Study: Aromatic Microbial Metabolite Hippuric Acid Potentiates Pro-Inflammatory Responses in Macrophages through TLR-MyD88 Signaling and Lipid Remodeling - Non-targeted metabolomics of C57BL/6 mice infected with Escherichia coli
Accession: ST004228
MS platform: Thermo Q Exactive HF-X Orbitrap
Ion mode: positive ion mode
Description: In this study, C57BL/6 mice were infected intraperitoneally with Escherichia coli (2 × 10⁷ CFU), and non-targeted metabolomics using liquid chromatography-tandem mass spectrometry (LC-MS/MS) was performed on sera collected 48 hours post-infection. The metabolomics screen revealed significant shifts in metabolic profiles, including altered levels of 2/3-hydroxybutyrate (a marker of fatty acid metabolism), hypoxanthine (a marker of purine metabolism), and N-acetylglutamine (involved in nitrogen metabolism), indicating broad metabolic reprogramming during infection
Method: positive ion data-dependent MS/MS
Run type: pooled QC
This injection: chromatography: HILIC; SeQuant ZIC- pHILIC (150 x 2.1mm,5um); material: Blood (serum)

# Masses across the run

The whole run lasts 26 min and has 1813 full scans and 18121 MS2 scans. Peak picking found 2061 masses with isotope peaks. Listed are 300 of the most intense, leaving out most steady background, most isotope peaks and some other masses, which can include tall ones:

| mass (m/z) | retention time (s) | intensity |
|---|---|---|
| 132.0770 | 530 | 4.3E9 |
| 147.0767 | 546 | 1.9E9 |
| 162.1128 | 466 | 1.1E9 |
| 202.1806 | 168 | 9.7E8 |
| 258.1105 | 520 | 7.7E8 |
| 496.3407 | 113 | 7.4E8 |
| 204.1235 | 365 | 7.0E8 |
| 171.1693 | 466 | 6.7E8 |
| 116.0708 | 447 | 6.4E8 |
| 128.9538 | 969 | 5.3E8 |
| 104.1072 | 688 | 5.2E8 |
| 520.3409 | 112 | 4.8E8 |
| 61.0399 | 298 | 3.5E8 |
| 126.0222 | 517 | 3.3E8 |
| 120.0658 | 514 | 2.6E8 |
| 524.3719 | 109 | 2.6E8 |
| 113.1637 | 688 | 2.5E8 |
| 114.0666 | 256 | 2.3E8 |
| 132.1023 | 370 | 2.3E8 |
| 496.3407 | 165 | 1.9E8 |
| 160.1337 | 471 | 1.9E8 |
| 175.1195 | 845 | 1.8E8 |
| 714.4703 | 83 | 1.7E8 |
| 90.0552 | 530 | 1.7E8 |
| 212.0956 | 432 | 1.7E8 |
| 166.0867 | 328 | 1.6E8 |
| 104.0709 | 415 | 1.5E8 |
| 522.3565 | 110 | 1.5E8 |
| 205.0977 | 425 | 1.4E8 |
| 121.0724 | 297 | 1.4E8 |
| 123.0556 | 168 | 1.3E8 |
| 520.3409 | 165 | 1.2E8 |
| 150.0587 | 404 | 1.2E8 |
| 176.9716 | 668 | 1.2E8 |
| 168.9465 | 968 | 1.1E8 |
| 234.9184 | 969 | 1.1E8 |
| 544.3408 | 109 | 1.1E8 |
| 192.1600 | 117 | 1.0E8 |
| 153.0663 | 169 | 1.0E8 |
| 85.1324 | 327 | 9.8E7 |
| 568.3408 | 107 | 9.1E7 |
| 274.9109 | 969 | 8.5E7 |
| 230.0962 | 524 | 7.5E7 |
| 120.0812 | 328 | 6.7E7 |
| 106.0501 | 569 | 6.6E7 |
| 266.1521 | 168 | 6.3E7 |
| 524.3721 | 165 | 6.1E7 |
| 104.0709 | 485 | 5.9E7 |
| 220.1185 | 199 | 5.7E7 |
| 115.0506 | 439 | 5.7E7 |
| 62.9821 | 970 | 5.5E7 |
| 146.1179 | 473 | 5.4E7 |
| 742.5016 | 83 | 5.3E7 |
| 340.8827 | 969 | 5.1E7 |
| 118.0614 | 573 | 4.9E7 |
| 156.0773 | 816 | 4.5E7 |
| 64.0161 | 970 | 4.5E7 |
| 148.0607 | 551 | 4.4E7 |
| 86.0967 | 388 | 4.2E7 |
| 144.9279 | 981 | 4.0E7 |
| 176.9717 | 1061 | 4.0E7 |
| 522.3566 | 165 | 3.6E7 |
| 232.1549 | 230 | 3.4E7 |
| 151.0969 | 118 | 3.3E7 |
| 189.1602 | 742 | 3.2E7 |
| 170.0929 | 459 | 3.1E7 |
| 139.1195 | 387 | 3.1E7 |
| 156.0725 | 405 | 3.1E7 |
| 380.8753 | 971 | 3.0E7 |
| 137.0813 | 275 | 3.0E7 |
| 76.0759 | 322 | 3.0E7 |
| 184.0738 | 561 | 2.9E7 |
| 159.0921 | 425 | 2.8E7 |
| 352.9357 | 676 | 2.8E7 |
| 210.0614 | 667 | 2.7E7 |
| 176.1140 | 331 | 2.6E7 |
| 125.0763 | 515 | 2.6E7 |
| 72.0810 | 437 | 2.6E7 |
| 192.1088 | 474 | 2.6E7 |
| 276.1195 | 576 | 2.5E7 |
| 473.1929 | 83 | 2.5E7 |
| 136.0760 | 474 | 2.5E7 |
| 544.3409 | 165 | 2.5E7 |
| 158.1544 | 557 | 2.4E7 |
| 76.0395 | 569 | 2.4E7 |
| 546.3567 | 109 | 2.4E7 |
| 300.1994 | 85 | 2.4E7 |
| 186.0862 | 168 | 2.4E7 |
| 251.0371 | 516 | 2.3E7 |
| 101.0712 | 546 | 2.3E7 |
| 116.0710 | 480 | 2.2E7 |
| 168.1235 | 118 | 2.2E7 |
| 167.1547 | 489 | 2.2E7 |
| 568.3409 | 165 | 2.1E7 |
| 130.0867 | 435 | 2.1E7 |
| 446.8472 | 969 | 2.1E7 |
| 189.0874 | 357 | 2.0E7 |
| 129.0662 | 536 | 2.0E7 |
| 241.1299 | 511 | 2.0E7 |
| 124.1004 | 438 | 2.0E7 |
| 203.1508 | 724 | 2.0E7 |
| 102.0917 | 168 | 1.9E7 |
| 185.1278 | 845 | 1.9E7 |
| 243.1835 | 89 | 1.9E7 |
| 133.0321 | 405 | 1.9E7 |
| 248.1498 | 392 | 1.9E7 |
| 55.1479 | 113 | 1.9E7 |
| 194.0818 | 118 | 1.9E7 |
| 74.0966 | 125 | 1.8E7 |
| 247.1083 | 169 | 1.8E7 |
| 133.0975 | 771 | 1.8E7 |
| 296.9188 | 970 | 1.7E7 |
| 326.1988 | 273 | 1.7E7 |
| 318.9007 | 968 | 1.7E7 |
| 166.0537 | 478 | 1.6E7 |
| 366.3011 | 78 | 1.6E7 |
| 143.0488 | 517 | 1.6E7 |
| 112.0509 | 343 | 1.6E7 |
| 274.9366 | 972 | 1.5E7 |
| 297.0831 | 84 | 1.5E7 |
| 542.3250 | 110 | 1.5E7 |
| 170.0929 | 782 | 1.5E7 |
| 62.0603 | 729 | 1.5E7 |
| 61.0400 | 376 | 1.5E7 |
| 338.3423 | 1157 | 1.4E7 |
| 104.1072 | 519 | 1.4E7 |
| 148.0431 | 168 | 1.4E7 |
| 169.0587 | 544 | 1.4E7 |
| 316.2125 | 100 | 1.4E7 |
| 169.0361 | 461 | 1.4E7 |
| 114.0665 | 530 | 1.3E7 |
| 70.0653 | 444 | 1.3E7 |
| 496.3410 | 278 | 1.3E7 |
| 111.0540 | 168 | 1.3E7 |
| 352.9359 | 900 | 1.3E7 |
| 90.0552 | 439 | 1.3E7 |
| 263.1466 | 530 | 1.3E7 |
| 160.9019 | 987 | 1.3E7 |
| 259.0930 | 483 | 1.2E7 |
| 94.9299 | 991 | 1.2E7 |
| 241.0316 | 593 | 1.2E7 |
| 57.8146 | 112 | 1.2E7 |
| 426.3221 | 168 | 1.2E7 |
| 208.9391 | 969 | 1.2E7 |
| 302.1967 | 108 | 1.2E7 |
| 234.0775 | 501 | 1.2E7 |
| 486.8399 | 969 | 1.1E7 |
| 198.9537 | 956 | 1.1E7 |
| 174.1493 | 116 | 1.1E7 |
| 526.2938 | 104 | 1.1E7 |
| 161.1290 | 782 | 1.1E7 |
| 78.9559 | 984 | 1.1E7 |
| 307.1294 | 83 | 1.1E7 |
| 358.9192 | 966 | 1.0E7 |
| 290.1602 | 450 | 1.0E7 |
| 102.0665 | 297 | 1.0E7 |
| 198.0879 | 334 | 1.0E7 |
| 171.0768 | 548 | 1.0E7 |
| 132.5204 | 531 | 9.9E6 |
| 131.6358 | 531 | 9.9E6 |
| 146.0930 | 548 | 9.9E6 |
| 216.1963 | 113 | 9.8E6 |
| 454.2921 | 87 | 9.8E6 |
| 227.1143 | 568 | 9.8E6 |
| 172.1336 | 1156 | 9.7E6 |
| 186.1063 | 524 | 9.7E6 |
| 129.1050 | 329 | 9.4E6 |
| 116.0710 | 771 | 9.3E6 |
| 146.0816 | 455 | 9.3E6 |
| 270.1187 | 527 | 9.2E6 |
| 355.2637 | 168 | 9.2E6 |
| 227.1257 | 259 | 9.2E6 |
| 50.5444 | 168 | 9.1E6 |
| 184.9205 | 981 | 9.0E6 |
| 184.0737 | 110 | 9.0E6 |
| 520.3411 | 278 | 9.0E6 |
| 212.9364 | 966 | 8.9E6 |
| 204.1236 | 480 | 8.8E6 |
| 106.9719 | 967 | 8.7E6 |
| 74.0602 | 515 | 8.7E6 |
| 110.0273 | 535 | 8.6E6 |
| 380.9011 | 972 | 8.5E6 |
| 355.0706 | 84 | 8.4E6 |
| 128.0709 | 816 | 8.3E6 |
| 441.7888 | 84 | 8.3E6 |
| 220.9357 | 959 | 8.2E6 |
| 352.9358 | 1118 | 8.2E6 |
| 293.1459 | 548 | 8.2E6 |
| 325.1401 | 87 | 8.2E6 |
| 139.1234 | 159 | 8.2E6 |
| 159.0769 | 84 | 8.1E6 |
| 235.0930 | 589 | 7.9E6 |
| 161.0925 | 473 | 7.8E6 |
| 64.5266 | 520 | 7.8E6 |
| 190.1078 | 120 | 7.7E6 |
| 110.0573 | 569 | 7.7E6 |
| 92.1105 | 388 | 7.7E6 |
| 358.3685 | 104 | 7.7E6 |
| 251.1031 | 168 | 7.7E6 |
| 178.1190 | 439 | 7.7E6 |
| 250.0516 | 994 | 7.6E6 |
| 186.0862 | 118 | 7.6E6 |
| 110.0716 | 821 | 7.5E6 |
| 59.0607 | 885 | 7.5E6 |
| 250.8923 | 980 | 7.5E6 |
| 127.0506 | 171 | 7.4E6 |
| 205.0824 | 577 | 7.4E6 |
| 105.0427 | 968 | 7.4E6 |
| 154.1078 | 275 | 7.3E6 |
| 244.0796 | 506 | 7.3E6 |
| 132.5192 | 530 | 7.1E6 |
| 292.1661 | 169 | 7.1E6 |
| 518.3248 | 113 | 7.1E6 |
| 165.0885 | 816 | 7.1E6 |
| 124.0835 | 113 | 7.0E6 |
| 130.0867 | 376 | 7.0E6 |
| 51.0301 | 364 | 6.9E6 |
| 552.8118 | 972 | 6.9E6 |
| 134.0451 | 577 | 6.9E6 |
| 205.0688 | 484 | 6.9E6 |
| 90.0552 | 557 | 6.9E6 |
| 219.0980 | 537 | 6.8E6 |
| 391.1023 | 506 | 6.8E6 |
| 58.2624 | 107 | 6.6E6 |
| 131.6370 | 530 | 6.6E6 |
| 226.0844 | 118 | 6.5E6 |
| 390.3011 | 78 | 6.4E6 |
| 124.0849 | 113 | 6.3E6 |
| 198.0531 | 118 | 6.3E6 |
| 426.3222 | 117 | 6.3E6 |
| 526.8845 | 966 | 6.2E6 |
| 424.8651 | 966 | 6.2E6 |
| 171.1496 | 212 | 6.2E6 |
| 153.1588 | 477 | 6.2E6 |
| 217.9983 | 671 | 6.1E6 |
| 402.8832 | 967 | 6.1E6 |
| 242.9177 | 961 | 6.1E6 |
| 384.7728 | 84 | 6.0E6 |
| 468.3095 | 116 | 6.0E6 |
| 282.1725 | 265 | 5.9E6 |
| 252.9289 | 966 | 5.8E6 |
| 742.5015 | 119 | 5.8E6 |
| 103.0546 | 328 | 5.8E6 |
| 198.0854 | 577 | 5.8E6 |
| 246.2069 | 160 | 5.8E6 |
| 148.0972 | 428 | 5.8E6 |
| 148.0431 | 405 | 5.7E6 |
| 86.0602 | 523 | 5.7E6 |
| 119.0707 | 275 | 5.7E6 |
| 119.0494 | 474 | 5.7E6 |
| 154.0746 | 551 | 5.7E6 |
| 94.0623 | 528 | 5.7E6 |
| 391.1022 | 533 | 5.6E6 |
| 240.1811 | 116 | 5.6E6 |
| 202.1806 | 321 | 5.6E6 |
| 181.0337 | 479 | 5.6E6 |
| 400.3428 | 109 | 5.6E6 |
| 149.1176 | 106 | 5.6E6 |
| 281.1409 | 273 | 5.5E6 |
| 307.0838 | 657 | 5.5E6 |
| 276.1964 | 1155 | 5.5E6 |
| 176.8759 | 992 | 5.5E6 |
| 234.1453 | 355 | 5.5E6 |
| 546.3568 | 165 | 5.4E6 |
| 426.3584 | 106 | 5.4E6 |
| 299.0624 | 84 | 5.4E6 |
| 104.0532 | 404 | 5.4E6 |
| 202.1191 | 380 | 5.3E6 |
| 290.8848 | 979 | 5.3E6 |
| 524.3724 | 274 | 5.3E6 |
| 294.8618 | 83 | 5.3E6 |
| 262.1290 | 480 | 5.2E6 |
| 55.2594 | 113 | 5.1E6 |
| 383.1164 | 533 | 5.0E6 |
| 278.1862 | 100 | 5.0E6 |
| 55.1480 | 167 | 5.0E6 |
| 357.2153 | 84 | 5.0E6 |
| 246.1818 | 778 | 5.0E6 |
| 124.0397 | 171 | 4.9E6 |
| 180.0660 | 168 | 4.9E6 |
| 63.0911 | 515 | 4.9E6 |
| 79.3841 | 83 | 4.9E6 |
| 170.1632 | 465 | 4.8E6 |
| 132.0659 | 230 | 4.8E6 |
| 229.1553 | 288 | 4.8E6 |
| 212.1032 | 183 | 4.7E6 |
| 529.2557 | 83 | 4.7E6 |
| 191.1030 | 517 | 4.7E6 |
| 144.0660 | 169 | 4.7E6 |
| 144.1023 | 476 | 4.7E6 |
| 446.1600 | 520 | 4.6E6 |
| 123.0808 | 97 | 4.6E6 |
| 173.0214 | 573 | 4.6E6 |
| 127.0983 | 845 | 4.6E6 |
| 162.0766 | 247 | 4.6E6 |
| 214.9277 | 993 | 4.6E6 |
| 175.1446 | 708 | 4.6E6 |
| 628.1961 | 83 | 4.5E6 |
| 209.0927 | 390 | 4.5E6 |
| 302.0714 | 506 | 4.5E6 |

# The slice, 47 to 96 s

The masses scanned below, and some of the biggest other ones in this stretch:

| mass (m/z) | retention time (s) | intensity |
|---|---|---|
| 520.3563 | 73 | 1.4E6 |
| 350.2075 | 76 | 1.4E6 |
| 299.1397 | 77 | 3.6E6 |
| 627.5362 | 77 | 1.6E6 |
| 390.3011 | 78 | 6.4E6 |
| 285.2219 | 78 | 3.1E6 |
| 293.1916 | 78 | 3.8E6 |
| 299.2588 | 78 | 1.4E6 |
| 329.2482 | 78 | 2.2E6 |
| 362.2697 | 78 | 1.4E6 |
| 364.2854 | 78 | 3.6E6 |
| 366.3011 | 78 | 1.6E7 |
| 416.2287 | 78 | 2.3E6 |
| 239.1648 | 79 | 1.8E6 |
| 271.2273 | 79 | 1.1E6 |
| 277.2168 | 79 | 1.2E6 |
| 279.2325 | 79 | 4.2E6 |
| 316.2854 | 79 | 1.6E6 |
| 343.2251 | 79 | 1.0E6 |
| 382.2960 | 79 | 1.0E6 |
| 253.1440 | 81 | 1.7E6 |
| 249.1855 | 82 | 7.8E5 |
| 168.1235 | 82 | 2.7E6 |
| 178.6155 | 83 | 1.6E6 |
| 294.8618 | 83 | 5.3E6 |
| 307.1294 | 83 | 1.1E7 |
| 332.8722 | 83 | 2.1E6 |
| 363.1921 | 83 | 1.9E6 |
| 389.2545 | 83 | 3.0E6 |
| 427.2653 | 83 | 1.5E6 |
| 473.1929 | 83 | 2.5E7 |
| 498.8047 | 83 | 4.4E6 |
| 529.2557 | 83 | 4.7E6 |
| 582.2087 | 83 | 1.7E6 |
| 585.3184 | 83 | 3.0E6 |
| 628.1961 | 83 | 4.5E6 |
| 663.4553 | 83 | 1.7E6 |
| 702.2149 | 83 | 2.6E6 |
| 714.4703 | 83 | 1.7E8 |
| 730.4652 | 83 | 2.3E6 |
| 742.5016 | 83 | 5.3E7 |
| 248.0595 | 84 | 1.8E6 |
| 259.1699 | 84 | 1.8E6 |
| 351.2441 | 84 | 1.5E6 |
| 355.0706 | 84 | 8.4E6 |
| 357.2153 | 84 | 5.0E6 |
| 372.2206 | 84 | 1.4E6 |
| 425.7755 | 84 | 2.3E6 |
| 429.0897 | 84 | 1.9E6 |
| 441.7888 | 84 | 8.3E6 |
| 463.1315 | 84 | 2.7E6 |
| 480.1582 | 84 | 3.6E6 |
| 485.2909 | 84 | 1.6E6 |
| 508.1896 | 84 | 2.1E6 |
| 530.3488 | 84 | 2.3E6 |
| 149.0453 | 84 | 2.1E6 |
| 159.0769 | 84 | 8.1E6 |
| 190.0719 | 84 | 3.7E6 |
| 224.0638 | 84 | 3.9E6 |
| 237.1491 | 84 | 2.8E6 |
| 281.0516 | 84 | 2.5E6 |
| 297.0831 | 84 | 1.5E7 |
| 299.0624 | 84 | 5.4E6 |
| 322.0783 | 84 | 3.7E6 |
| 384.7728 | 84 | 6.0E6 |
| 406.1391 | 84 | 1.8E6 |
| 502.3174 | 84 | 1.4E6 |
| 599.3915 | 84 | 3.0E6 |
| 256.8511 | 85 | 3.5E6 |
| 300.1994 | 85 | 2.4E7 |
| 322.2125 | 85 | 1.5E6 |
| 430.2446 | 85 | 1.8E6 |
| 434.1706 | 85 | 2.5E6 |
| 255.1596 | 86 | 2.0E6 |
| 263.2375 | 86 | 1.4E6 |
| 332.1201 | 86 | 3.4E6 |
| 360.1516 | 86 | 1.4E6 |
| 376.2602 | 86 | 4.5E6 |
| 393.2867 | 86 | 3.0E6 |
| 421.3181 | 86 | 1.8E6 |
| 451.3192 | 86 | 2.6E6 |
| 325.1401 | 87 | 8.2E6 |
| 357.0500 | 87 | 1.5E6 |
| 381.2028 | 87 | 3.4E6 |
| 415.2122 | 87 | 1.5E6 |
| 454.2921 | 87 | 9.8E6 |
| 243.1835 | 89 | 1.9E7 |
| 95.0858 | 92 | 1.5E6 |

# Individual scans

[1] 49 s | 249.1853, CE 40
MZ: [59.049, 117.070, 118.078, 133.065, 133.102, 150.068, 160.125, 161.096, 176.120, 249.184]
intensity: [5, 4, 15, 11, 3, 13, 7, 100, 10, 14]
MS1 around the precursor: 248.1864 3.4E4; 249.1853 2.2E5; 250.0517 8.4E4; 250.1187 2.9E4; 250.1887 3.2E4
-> The ion is C16H25O2+.
Fragment ions:
  59.049 C3H7O+ (loss of C13H18O)
  118.078 C9H10+•
  133.065 C9H9O+ (loss of C7H16O)
  150.068 C9H10O2+•
  161.096 C11H13O+ (loss of C5H12O)
  249.184 C16H25O2+ precursor

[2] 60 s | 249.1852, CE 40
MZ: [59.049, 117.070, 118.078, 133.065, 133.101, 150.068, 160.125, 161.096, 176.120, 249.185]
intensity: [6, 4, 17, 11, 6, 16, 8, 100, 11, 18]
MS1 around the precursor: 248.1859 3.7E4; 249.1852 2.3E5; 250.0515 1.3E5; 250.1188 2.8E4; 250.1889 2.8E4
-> Likely formula C16H24O2 ([M+H]+, ion C16H25O2+).
Fragment ions:
  59.049 C3H7O+ (loss of C13H18O)
  117.070 C9H9+ (loss of C7H16O2)
  118.078 C9H10+•
  133.065 C9H9O+ (loss of C7H16O)
  133.101 C10H13+ (loss of C6H12O2)
  150.068 C9H10O2+•
  161.096 C11H13O+ (loss of C5H12O)
  176.120 C12H16O+•
  249.185 C16H25O2+ precursor

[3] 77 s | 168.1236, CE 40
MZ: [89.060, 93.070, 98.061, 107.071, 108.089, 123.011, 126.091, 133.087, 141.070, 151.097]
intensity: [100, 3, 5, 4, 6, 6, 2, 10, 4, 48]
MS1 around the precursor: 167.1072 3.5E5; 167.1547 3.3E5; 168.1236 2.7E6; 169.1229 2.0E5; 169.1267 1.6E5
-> [M+NH4]+ of C6H14O4; a weak lead is Triethylene glycol, OCCOCCOCCO or something close to it.
Fragment ions:
  89.060 C4H9O2+
  107.071 C4H11O3+ (loss of C2H7NO)
  133.087 C6H13O3+ (loss of H2O + NH3)
  151.097 C6H15O4+ (loss of NH3)
Structure candidates for C6H14O4 [M+NH4]+, most likely first:
  Triethylene glycol, OCCOCCOCCO 49%
  none of these 51%

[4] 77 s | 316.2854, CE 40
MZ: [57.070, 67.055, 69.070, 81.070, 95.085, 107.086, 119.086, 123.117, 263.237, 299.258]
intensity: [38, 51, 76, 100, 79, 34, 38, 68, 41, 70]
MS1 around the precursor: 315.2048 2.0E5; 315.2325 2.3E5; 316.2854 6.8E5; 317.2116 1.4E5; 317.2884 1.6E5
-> The ion is C18H38NO3+.
Fragment ions:
  57.070 C4H9+
  67.055 C5H7+
  69.070 C5H9+
  81.070 C6H9+
  95.085 C7H11+
  107.086 C8H11+
  119.086 C9H11+
  123.117 C9H15+
  263.237 C18H31O+ (loss of 2 H2O + NH3)
  299.258 C18H35O3+ (loss of NH3)

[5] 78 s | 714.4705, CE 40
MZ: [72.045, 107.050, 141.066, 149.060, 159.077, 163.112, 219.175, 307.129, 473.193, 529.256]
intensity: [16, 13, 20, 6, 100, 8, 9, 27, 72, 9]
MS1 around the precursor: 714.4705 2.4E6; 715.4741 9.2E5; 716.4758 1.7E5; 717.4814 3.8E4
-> Likely Antioxidant 697, CC(C)(C)c1cc(CCC(=O)OCCNC(=O)C(=O)NCCOC(=O)CCc2cc(C(C)(C)C)c(O)c(C(C)(C)C)c2)cc(C(C)(C)C)c1O (C40H60N2O8, [M+NH4]+). Class: Carboxylic acids and derivatives.
Fragment ions:
  72.045 C3H6NO+
  107.050 C7H7O+ hydroxybenzyl
  141.066 C6H9N2O2+
  149.060 C9H9O2+
  159.077 C6H11N2O3+
  163.112 C11H15O+
  219.175 C15H23O+ from *Cc1cc(C(C)(C)C)c(O)c(C(C)(C)C)c1
  307.129 C15H19N2O5+
  473.193 C24H29N2O8+
  529.256 C28H37N2O8+ (loss of C12H27N)
Structure candidates for C40H60N2O8 [M+NH4]+, most likely first:
  Antioxidant 697, CC(C)(C)c1cc(CCC(=O)OCCNC(=O)C(=O)NCCOC(=O)CCc2cc(C(C)(C)C)c(O)c(C(C)(C)C)c2)cc(C(C)(C)C)c1O 87%
  none of these 13%

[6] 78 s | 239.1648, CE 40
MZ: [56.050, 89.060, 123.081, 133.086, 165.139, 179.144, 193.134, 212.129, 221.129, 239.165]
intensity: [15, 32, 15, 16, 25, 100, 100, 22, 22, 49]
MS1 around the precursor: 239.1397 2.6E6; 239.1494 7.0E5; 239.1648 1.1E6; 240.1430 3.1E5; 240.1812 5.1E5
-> Likely formula C14H22O3 ([M+H]+, ion C14H23O3+). The spectrum may be mixed.

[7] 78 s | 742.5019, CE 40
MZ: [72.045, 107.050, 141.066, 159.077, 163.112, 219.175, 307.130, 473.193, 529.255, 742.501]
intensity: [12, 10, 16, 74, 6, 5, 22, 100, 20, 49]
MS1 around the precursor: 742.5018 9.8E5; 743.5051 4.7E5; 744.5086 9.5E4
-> Ion formula probably C42H68N3O8+.
Fragment ions:
  72.045 C3H6NO+
  107.050 C7H7O+
  141.066 C6H9N2O2+
  159.077 C6H11N2O3+
  163.112 C11H15O+
  219.175 C15H23O+
  307.130 C15H19N2O5+
  473.193 C24H29N2O8+
  529.255 C28H37N2O8+
  742.501 C42H68N3O8+ precursor

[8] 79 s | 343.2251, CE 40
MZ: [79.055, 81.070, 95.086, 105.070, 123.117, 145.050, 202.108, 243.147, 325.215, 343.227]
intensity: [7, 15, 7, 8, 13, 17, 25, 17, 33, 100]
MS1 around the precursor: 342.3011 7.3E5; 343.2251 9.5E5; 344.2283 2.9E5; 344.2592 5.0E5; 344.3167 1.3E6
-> Mass differences fit H2O to 325.215. By mass alone: 145.050 C6H9O4+, 123.117 C9H15+, 105.070 C8H9+, 95.086 C7H11+, 81.070 C6H9+, 79.055 C6H7+.

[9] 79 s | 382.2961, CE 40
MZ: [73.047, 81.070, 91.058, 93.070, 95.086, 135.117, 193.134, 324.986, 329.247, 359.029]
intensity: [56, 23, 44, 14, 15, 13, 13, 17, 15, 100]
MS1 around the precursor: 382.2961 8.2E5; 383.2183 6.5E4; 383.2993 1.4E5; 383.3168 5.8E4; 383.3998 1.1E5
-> Likely siloxane background ion.

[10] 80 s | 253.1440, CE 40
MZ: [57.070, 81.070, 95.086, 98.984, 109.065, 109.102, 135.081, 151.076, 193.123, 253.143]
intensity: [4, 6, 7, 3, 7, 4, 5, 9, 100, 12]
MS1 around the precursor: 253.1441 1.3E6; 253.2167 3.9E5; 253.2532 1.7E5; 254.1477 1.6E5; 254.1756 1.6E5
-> The ion is C14H21O4+.
Fragment ions:
  81.070 C6H9+ (loss of C8H12O4)
  95.086 C7H11+ (loss of C7H10O4)
  109.065 C7H9O+ (loss of C7H12O3)
  109.102 C8H13+ (loss of C6H8O4)
  135.081 C9H11O+ (loss of C5H10O3)
  151.076 C9H11O2+ (loss of C5H10O2)
  193.123 C12H17O2+ (loss of C2H4O2)
  253.143 C14H21O4+ precursor

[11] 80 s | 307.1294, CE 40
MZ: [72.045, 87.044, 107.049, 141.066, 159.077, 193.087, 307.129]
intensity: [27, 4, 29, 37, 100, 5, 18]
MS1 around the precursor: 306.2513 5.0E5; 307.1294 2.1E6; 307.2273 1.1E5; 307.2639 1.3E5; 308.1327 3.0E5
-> Comes out with scan 5, whose fragments include this mass, so it may be a piece formed before the scan. Without that clue: Ion formula probably C15H19N2O5+. This ion alone may not settle the call.
Fragment ions:
  72.045 C3H6NO+
  87.044 C4H7O2+
  107.049 C7H7O+
  141.066 C6H9N2O2+ (loss of C9H10O3)
  159.077 C6H11N2O3+ (loss of C9H8O2)
  193.087 C11H13O3+ (loss of C4H6N2O2)
  307.129 C15H19N2O5+ precursor

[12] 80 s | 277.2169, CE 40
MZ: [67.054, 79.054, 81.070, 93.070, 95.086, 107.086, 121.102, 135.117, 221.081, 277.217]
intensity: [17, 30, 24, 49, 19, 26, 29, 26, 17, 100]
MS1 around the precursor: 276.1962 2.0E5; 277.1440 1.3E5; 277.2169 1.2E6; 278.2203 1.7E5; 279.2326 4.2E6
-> The ion is C18H29O2+.
Fragment ions:
  67.054 C5H7+
  79.054 C6H7+ (loss of C12H22O2)
  81.070 C6H9+ (loss of C12H20O2)
  93.070 C7H9+ (loss of C11H20O2)
  95.086 C7H11+ (loss of C11H18O2)
  107.086 C8H11+ (loss of C10H18O2)
  121.102 C9H13+ (loss of C9H16O2)
  135.117 C10H15+ (loss of C8H14O2)
  277.217 C18H29O2+ precursor

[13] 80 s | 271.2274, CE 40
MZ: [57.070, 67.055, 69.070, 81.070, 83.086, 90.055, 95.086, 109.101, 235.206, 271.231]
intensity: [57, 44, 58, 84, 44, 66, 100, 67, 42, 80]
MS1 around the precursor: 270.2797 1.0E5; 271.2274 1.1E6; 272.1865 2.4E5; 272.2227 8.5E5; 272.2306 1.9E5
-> Mass differences fit 2 H2O to 235.206. By mass alone: 109.101 C8H13+, 95.086 C7H11+, 83.086 C6H11+, 81.070 C6H9+, 69.070 C5H9+, 67.055 C5H7+, 57.070 C4H9+.

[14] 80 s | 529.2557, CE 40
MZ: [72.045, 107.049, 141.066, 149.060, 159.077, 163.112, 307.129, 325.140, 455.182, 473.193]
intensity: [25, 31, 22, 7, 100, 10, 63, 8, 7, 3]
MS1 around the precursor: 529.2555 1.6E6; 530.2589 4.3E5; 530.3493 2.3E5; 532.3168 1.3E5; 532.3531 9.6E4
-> Comes out with scan 7, which has this ion among its fragments, so it may be a piece broken off in the ion source. From this scan alone: Likely formula C28H36N2O8 ([M+H]+, ion C28H37N2O8+).
Fragment ions:
  72.045 C3H6NO+
  107.049 C7H7O+
  141.066 C6H9N2O2+
  149.060 C9H9O2+
  159.077 C6H11N2O3+
  163.112 C11H15O+
  307.129 C15H19N2O5+
  325.140 C15H21N2O6+
  455.182 C24H27N2O7+ (loss of C4H10O)
Structure candidates for C28H36N2O8 [M+H]+, most likely first:
  CC(C)(C)c1cc(CCC(=O)OCCNC(=O)C(=O)NCCOC(=O)CCc2ccc(O)cc2)ccc1O (in silico) 19%
  none of these 81%

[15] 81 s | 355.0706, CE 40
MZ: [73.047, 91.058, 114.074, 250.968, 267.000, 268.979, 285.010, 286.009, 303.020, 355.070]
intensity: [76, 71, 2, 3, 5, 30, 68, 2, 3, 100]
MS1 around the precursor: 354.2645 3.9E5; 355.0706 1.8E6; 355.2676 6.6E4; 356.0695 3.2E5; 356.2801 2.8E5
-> Likely siloxane background ion.

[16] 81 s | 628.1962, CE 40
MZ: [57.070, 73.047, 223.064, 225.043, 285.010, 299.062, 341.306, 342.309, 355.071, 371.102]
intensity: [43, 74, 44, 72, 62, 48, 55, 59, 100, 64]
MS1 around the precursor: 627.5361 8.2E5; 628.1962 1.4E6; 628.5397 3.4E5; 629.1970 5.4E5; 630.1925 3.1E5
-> Likely siloxane background ion. This scan alone may not settle the call.

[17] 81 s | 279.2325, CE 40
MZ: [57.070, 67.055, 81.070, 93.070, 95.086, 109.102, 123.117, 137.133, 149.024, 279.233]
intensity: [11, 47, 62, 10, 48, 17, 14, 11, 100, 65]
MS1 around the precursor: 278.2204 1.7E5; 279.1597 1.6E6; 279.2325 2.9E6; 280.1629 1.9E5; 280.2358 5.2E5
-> The ion is C18H31O2+.
Fragment ions:
  57.070 C4H9+
  67.055 C5H7+
  81.070 C6H9+ (loss of C12H22O2)
  93.070 C7H9+ (loss of C11H22O2)
  95.086 C7H11+ (loss of C11H20O2)
  109.102 C8H13+ (loss of C10H18O2)
  123.117 C9H15+ (loss of C9H16O2)
  137.133 C10H17+ (loss of C8H14O2)
  279.233 C18H31O2+ precursor

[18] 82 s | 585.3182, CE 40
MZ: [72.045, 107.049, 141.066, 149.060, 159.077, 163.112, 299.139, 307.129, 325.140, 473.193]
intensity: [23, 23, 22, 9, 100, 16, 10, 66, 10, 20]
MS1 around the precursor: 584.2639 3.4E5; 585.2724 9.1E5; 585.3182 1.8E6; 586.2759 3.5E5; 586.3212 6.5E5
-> Likely CC(C)(C)c1cc(CCC(=O)OCCNC(=O)C(=O)NCCOC(=O)CCc2ccc(O)c(C(C)(C)C)c2)ccc1O (C32H44N2O8, [M+H]+).
Fragment ions:
  72.045 C3H6NO+
  107.049 C7H7O+ hydroxybenzyl
  141.066 C6H9N2O2+
  149.060 C9H9O2+
  159.077 C6H11N2O3+
  163.112 C11H15O+ from *Cc1ccc(O)c(C(C)(C)C)c1
  299.139 C17H19N2O3+
  307.129 C15H19N2O5+
  325.140 C15H21N2O6+
  473.193 C24H29N2O8+ (loss of C8H16)
Structure candidates for C32H44N2O8 [M+H]+, most likely first:
  CC(C)(C)c1cc(CCC(=O)OCCNC(=O)C(=O)NCCOC(=O)CCc2ccc(O)c(C(C)(C)C)c2)ccc1O 71%
  none of these 29%

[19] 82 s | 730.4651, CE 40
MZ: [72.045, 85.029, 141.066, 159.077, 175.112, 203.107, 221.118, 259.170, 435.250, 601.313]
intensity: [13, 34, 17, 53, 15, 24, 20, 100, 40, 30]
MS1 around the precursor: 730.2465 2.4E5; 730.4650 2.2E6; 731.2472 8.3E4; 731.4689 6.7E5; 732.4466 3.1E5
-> Likely formula C40H60N2O9 ([M+NH4]+, ion C40H64N3O9+).
Fragment ions:
  72.045 C3H6NO+
  85.029 C4H5O2+
  141.066 C6H9N2O2+
  159.077 C6H11N2O3+
  175.112 C12H15O+
  203.107 C13H15O2+
  221.118 C13H17O3+
  259.170 C17H23O2+
  435.250 C23H35N2O6+
  601.313 C32H45N2O9+ (loss of C8H19N)
Structure candidates for C40H60N2O9 [M+NH4]+, most likely first:
  CC(C)(C)c1cc(CCC(=O)OCCNC(=O)C(=O)NCCOC(=O)CCc2cc(C(C)(C)C)c(O)c(C(C)(C)CO)c2)cc(C(C)(C)C)c1O (in silico) 14%
  none of these 86%

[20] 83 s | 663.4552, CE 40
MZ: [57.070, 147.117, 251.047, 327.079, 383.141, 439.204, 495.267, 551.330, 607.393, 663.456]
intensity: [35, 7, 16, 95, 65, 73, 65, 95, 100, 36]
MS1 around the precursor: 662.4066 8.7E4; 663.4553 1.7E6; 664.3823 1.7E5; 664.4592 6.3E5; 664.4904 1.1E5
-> Level 3: C42H63O4P | [M+H]+ | Tris(2,4-di-tert-butylphenyl)phosphate or isomer | CC(C)(C)c1ccc(OP(=O)(Oc2ccc(C(C)(C)C)cc2C(C)(C)C)Oc2ccc(C(C)(C)C)cc2C(C)(C)C)c(C(C)(C)C)c1.
Fragment ions:
  327.079 C18H16O4P+
  383.141 C22H24O4P+
  439.204 C26H32O4P+
  495.267 C30H40O4P+ (loss of C12H24)
  551.330 C34H48O4P+ (loss of C8H16)
  607.393 C38H56O4P+ (loss of C4H8)
  663.456 C42H64O4P+ precursor

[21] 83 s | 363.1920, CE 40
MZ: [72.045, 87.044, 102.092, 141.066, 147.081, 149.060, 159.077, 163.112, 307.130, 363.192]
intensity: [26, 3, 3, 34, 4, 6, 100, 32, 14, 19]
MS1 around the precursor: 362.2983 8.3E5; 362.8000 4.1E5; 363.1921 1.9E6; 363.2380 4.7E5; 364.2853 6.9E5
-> Ion formula probably C19H27N2O5+. This ion alone may not settle the call.
Fragment ions:
  72.045 C3H6NO+
  141.066 C6H9N2O2+
  147.081 C10H11O+
  149.060 C9H9O2+
  159.077 C6H11N2O3+
  163.112 C11H15O+
  307.130 C15H19N2O5+ (loss of C4H8)
  363.192 C19H27N2O5+ precursor

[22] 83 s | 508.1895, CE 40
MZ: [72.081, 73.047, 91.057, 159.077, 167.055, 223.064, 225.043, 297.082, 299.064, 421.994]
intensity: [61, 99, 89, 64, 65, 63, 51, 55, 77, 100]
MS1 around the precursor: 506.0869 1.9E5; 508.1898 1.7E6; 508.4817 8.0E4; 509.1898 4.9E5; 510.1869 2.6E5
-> Likely siloxane background ion.

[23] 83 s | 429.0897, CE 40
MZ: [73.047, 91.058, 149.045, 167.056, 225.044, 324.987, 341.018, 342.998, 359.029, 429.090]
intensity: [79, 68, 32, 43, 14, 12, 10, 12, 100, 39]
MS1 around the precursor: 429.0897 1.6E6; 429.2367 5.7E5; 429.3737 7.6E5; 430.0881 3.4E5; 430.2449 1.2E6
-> Likely siloxane background ion.

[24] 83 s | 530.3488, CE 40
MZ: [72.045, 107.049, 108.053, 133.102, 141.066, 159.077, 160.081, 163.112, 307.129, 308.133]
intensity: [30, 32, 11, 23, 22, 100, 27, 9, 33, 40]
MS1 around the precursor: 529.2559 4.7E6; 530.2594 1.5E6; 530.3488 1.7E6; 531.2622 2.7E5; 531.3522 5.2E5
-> By mass alone: 163.112 C11H15O+, 159.077 C6H11N2O3+, 141.066 C6H9N2O2+, 133.102 C10H13+, 107.049 C7H7O+, 72.045 C3H6NO+.

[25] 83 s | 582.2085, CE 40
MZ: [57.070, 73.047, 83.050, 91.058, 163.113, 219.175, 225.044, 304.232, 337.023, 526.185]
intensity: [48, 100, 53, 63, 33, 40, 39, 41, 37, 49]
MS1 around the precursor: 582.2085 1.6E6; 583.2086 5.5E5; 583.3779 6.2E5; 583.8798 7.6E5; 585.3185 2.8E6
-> By mass alone: 83.050 C5H7O+, 57.070 C4H9+.

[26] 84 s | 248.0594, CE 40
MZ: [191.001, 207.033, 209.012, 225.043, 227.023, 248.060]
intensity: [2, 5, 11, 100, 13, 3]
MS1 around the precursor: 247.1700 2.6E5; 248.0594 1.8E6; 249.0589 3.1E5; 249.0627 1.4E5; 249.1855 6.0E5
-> Likely siloxane background ion.

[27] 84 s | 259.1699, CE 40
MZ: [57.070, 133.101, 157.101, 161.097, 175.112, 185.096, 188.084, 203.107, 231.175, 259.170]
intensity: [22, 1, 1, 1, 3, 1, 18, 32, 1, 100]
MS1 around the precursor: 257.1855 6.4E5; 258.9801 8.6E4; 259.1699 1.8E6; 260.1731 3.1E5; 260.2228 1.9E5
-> Elutes with scan 19, which has this ion among its fragments, so it may be a piece formed before the scan. From this scan alone: The ion is C17H23O2+.
Fragment ions:
  57.070 C4H9+
  161.097 C11H13O+ (loss of C6H10O)
  175.112 C12H15O+ (loss of C5H8O)
  185.096 C13H13O+ (loss of C4H10O)
  188.084 C12H12O2+•
  203.107 C13H15O2+ (loss of C4H8)
  259.170 C17H23O2+ precursor

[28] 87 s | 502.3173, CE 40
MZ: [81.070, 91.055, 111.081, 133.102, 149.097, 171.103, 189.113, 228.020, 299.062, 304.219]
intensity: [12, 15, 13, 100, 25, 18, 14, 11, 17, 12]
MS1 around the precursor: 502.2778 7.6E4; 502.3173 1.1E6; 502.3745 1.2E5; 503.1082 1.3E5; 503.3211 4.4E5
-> [M+NH4]+ of C29H40O6; a weak lead is CCCc1ccc(C2OC(C(O)CO)C3OC(c4ccc(CCC)cc4)OC(CCC)C3O2)cc1 or something close to it.
Fragment ions:
  81.070 C6H9+
  91.055 C7H7+
  111.081 C7H11O+
  133.102 C10H13+
  149.097 C10H13O+
  171.103 C9H15O3+
  189.113 C9H17O4+
  304.219 C23H28+•
Structure candidates for C29H40O6 [M+NH4]+, most likely first:
  CCCc1ccc(C2OC(C(O)CO)C3OC(c4ccc(CCC)cc4)OC(CCC)C3O2)cc1 43%
  none of these 57%

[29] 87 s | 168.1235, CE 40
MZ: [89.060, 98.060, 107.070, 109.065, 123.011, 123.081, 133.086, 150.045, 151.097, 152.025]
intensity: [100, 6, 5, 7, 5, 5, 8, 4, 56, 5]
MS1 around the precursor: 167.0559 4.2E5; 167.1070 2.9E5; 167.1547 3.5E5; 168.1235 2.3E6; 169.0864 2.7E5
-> [M+NH4]+ of C6H14O4; a weak lead is Triethylene glycol, OCCOCCOCCO or something close to it.
Fragment ions:
  89.060 C4H9O2+
  107.070 C4H11O3+ (loss of C2H7NO)
  133.086 C6H13O3+ (loss of H2O + NH3)
  151.097 C6H15O4+ (loss of NH3)
Structure candidates for C6H14O4 [M+NH4]+, most likely first:
  Triethylene glycol, OCCOCCOCCO 48%
  none of these 52%

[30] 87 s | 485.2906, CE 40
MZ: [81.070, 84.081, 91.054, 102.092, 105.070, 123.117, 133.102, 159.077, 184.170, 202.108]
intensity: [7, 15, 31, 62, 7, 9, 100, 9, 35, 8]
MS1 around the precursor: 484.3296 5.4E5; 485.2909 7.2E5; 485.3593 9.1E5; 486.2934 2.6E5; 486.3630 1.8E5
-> Appears at about the same time as scan 28, and the two masses fit one molecule, C29H40O6, as [M+NH4]+ there and [M+H]+ here. Going by this scan only: By mass alone: 159.077 C6H11N2O3+, 133.102 C10H13+, 123.117 C9H15+, 105.070 C8H9+, 102.092 C5H12NO+, 91.054 C7H7+, 84.081 C5H10N+, 81.070 C6H9+. The spectrum may be mixed.

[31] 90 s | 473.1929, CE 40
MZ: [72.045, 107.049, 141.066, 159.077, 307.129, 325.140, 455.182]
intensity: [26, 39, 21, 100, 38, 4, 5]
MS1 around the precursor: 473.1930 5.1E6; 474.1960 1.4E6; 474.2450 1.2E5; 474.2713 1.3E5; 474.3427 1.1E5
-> Comes out with scan 5, which has this ion among its fragments, so it may be a piece formed before the scan. Without that clue: Ion formula probably C24H29N2O8+.
Fragment ions:
  72.045 C3H6NO+
  107.049 C7H7O+
  141.066 C6H9N2O2+
  159.077 C6H11N2O3+
  307.129 C15H19N2O5+ (loss of C9H10O3)
  455.182 C24H27N2O7+ (loss of H2O)

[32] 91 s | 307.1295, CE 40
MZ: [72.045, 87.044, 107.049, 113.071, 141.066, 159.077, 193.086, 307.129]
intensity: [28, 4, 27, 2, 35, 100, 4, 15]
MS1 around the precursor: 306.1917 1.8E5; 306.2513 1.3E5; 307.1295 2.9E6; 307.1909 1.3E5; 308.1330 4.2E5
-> This mass peaks at the same time as that of scan 5, whose fragments include this mass, so it may be a piece broken off in the ion source. Going by this scan only: Ion formula probably C15H19N2O5+. This ion alone may not settle the call.
Fragment ions:
  72.045 C3H6NO+
  87.044 C4H7O2+
  107.049 C7H7O+
  141.066 C6H9N2O2+ (loss of C9H10O3)
  159.077 C6H11N2O3+ (loss of C9H8O2)
  307.129 C15H19N2O5+ precursor

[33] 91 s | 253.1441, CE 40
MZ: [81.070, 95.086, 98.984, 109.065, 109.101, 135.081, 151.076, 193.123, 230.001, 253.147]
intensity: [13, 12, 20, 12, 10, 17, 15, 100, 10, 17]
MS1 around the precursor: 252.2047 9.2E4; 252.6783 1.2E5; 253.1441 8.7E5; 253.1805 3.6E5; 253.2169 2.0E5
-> The ion is C14H21O4+.
Fragment ions:
  81.070 C6H9+ (loss of C8H12O4)
  95.086 C7H11+ (loss of C7H10O4)
  109.065 C7H9O+ (loss of C7H12O3)
  109.101 C8H13+ (loss of C6H8O4)
  135.081 C9H11O+ (loss of C5H10O3)
  151.076 C9H11O2+ (loss of C5H10O2)
  193.123 C12H17O2+ (loss of C2H4O2)
  253.147 C14H21O4+ precursor

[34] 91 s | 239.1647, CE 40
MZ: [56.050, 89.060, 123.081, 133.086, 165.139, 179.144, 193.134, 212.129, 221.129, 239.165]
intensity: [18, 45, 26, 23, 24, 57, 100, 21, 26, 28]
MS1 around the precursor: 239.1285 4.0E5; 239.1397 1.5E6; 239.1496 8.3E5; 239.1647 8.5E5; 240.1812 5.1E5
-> Likely formula C14H22O3 ([M+H]+, ion C14H23O3+). The spectrum may be mixed.

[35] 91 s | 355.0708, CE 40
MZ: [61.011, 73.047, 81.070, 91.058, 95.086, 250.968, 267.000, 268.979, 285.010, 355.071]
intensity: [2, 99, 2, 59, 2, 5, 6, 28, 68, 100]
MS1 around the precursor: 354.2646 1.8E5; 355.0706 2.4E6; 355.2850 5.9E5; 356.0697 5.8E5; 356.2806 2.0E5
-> Likely siloxane background ion.

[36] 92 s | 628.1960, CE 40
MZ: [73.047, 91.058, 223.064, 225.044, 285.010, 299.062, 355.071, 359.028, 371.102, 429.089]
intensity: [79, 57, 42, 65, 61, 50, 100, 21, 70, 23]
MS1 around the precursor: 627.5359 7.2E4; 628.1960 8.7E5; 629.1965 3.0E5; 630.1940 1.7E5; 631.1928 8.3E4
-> Likely siloxane background ion. This scan alone may not settle the call.

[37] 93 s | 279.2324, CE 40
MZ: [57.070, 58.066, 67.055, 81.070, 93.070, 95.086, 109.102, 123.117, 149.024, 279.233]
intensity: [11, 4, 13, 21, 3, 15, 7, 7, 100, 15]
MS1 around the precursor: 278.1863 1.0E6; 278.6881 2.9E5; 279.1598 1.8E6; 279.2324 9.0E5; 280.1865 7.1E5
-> The ion is C18H31O2+. Some main peaks are unassigned, so the spectrum may be mixed. The spectrum may be mixed.

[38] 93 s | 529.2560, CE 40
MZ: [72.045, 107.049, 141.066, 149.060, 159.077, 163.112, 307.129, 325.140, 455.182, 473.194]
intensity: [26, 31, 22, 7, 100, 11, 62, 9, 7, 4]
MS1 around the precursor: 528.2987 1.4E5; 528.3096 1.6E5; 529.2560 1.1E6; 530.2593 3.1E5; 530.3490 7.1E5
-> Elutes with scan 28, and the two masses fit one molecule, C29H40O6, as [M+NH4]+ there and [M+2Na-H]+ here. From this scan alone: Likely formula C28H36N2O8 ([M+H]+, ion C28H37N2O8+).
Fragment ions:
  72.045 C3H6NO+
  107.049 C7H7O+
  141.066 C6H9N2O2+
  149.060 C9H9O2+
  159.077 C6H11N2O3+
  163.112 C11H15O+
  307.129 C15H19N2O5+
  325.140 C15H21N2O6+
  455.182 C24H27N2O7+ (loss of C4H10O)
Structure candidates for C28H36N2O8 [M+H]+, most likely first:
  CC(C)(C)c1cc(CCC(=O)OCCNC(=O)C(=O)NCCOC(=O)CCc2ccc(O)cc2)ccc1O (in silico) 19%
  none of these 81%

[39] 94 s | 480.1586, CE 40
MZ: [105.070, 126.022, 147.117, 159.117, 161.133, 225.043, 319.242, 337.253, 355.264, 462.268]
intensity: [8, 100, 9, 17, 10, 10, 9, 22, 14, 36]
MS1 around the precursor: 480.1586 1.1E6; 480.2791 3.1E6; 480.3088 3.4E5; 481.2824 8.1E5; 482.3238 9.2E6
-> Ion formula probably C23H25F3N3O3S+. This ion alone may not settle the call. The spectrum may be mixed.
Fragment ions:
  105.070 C8H9+
  126.022 C2H8NO3S+
  147.117 C11H15+
  159.117 C12H15+
  161.133 C12H17+

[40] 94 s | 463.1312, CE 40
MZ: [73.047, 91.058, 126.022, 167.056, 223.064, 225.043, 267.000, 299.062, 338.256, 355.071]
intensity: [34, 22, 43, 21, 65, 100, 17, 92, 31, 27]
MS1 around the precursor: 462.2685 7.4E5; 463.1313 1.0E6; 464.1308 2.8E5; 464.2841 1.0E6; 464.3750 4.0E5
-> No annotation.

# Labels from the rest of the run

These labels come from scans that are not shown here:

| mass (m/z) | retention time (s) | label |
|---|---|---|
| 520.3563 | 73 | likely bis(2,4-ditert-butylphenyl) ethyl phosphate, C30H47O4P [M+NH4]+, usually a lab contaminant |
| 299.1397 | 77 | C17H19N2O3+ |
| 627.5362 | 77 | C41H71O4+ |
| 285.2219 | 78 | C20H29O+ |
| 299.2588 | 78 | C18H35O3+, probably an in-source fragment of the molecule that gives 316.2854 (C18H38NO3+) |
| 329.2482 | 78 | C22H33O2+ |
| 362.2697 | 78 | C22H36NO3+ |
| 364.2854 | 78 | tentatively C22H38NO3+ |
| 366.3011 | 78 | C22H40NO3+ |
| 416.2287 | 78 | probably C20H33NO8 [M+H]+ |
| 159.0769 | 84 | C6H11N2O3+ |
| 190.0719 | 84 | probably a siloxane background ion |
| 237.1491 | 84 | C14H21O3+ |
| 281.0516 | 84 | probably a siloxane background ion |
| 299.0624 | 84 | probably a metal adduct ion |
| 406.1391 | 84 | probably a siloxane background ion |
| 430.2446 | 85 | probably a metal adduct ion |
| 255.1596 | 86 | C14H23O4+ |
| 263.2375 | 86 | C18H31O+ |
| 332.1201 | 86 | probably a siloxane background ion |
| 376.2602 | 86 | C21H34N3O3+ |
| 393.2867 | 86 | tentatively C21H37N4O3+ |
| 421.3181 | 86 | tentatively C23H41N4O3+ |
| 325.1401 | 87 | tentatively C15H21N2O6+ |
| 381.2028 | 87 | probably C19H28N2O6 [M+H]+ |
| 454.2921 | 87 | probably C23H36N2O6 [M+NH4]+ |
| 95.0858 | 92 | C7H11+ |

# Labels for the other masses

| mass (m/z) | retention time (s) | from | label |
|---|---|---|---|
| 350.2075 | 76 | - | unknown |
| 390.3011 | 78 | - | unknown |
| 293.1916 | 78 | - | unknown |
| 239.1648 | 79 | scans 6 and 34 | probably C14H22O3 [M+H]+ (the spectrum may be mixed) |
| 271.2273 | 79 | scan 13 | unknown |
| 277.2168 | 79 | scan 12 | C18H29O2+ |
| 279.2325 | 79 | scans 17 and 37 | C18H31O2+ |
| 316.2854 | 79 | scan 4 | C18H38NO3+ |
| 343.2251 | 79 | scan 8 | unknown |
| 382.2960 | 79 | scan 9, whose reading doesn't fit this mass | unknown |
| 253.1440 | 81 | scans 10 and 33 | C14H21O4+ |
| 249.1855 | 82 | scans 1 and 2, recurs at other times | probably C16H24O2 [M+H]+ (perhaps background, or a peak's tail) |
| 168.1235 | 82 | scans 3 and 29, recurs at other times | tentatively Triethylene glycol or an isomer, C6H14O4 [M+NH4]+, usually a lab contaminant (perhaps background, or a peak's tail) |
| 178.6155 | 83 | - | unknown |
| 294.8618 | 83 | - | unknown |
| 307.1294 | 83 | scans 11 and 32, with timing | C15H19N2O5+, probably an in-source fragment of the molecule that gives 714.4703 (likely Antioxidant 697), usually a lab contaminant |
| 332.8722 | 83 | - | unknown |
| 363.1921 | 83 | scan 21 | tentatively C19H27N2O5+ |
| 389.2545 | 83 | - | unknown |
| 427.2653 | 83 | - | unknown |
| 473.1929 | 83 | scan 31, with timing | C24H29N2O8+, probably an in-source fragment of the molecule that gives 714.4703 (likely Antioxidant 697), usually a lab contaminant |
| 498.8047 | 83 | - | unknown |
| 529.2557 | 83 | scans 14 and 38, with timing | probably C28H36N2O8 [M+H]+, though it may just be [M+2Na-H]+ of the molecule that gives 502.3174 (C29H40O6) |
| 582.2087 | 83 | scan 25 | unknown |
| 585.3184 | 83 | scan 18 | likely CC(C)(C)c1cc(CCC(=O)OCCNC(=O)C(=O)NCCOC(=O)CCc2ccc(O)c(C(C)(C)C)c2)ccc1O, C32H44N2O8 [M+H]+, usually a lab contaminant |
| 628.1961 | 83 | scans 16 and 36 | probably a siloxane background ion |
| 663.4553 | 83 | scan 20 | tentatively Tris(2,4-di-tert-butylphenyl)phosphate or an isomer, C42H63O4P [M+H]+, usually a lab contaminant |
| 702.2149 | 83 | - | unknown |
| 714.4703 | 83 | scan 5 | likely Antioxidant 697, C40H60N2O8 [M+NH4]+, usually a lab contaminant |
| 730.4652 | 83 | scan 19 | probably C40H60N2O9 [M+NH4]+ |
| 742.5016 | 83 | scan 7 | tentatively C42H68N3O8+ |
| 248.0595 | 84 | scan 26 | probably a siloxane background ion |
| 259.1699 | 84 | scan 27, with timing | C17H23O2+, probably an in-source fragment of the molecule that gives 730.4652 (C40H60N2O9) |
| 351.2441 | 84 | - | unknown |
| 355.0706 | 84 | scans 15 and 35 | probably a siloxane background ion |
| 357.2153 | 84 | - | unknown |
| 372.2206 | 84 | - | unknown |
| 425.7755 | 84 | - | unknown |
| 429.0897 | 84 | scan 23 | probably a siloxane background ion |
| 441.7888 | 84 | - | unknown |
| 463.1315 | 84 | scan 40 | unknown |
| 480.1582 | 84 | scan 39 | tentatively C23H25F3N3O3S+ (the spectrum may be mixed) |
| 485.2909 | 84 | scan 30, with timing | probably [M+H]+ of the molecule that gives 502.3174 (C29H40O6) |
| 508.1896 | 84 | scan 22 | probably a siloxane background ion |
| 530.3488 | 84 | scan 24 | unknown |
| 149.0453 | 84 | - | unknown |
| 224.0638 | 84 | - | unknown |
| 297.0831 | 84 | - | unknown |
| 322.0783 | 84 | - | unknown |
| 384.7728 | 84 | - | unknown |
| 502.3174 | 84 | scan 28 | tentatively CCCc1ccc(C2OC(C(O)CO)C3OC(c4ccc(CCC)cc4)OC(CCC)C3O2)cc1 or an isomer, C29H40O6 [M+NH4]+ |
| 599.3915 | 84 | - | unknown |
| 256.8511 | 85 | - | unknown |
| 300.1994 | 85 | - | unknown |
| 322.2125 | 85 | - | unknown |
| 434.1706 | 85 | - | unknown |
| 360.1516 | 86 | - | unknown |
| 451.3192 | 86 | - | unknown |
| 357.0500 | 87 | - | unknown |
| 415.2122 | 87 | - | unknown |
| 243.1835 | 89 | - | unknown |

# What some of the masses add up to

- At 83 s, 3 masses probably come from one molecule, likely Antioxidant 697 (C40H60N2O8), usually a lab contaminant: 714.4703 [M+NH4]+, 307.1294 fragment and 473.1929 fragment.
- At 83 s, 2 masses probably come from one molecule, C40H60N2O9: 730.4652 [M+NH4]+ and 259.1699 fragment.
- At 84 s, 2 masses probably come from one molecule, tentatively CCCc1ccc(C2OC(C(O)CO)C3OC(c4ccc(CCC)cc4)OC(CCC)C3O2)cc1 or an isomer (C29H40O6): 502.3174 [M+NH4]+ and 485.2909 [M+H]+.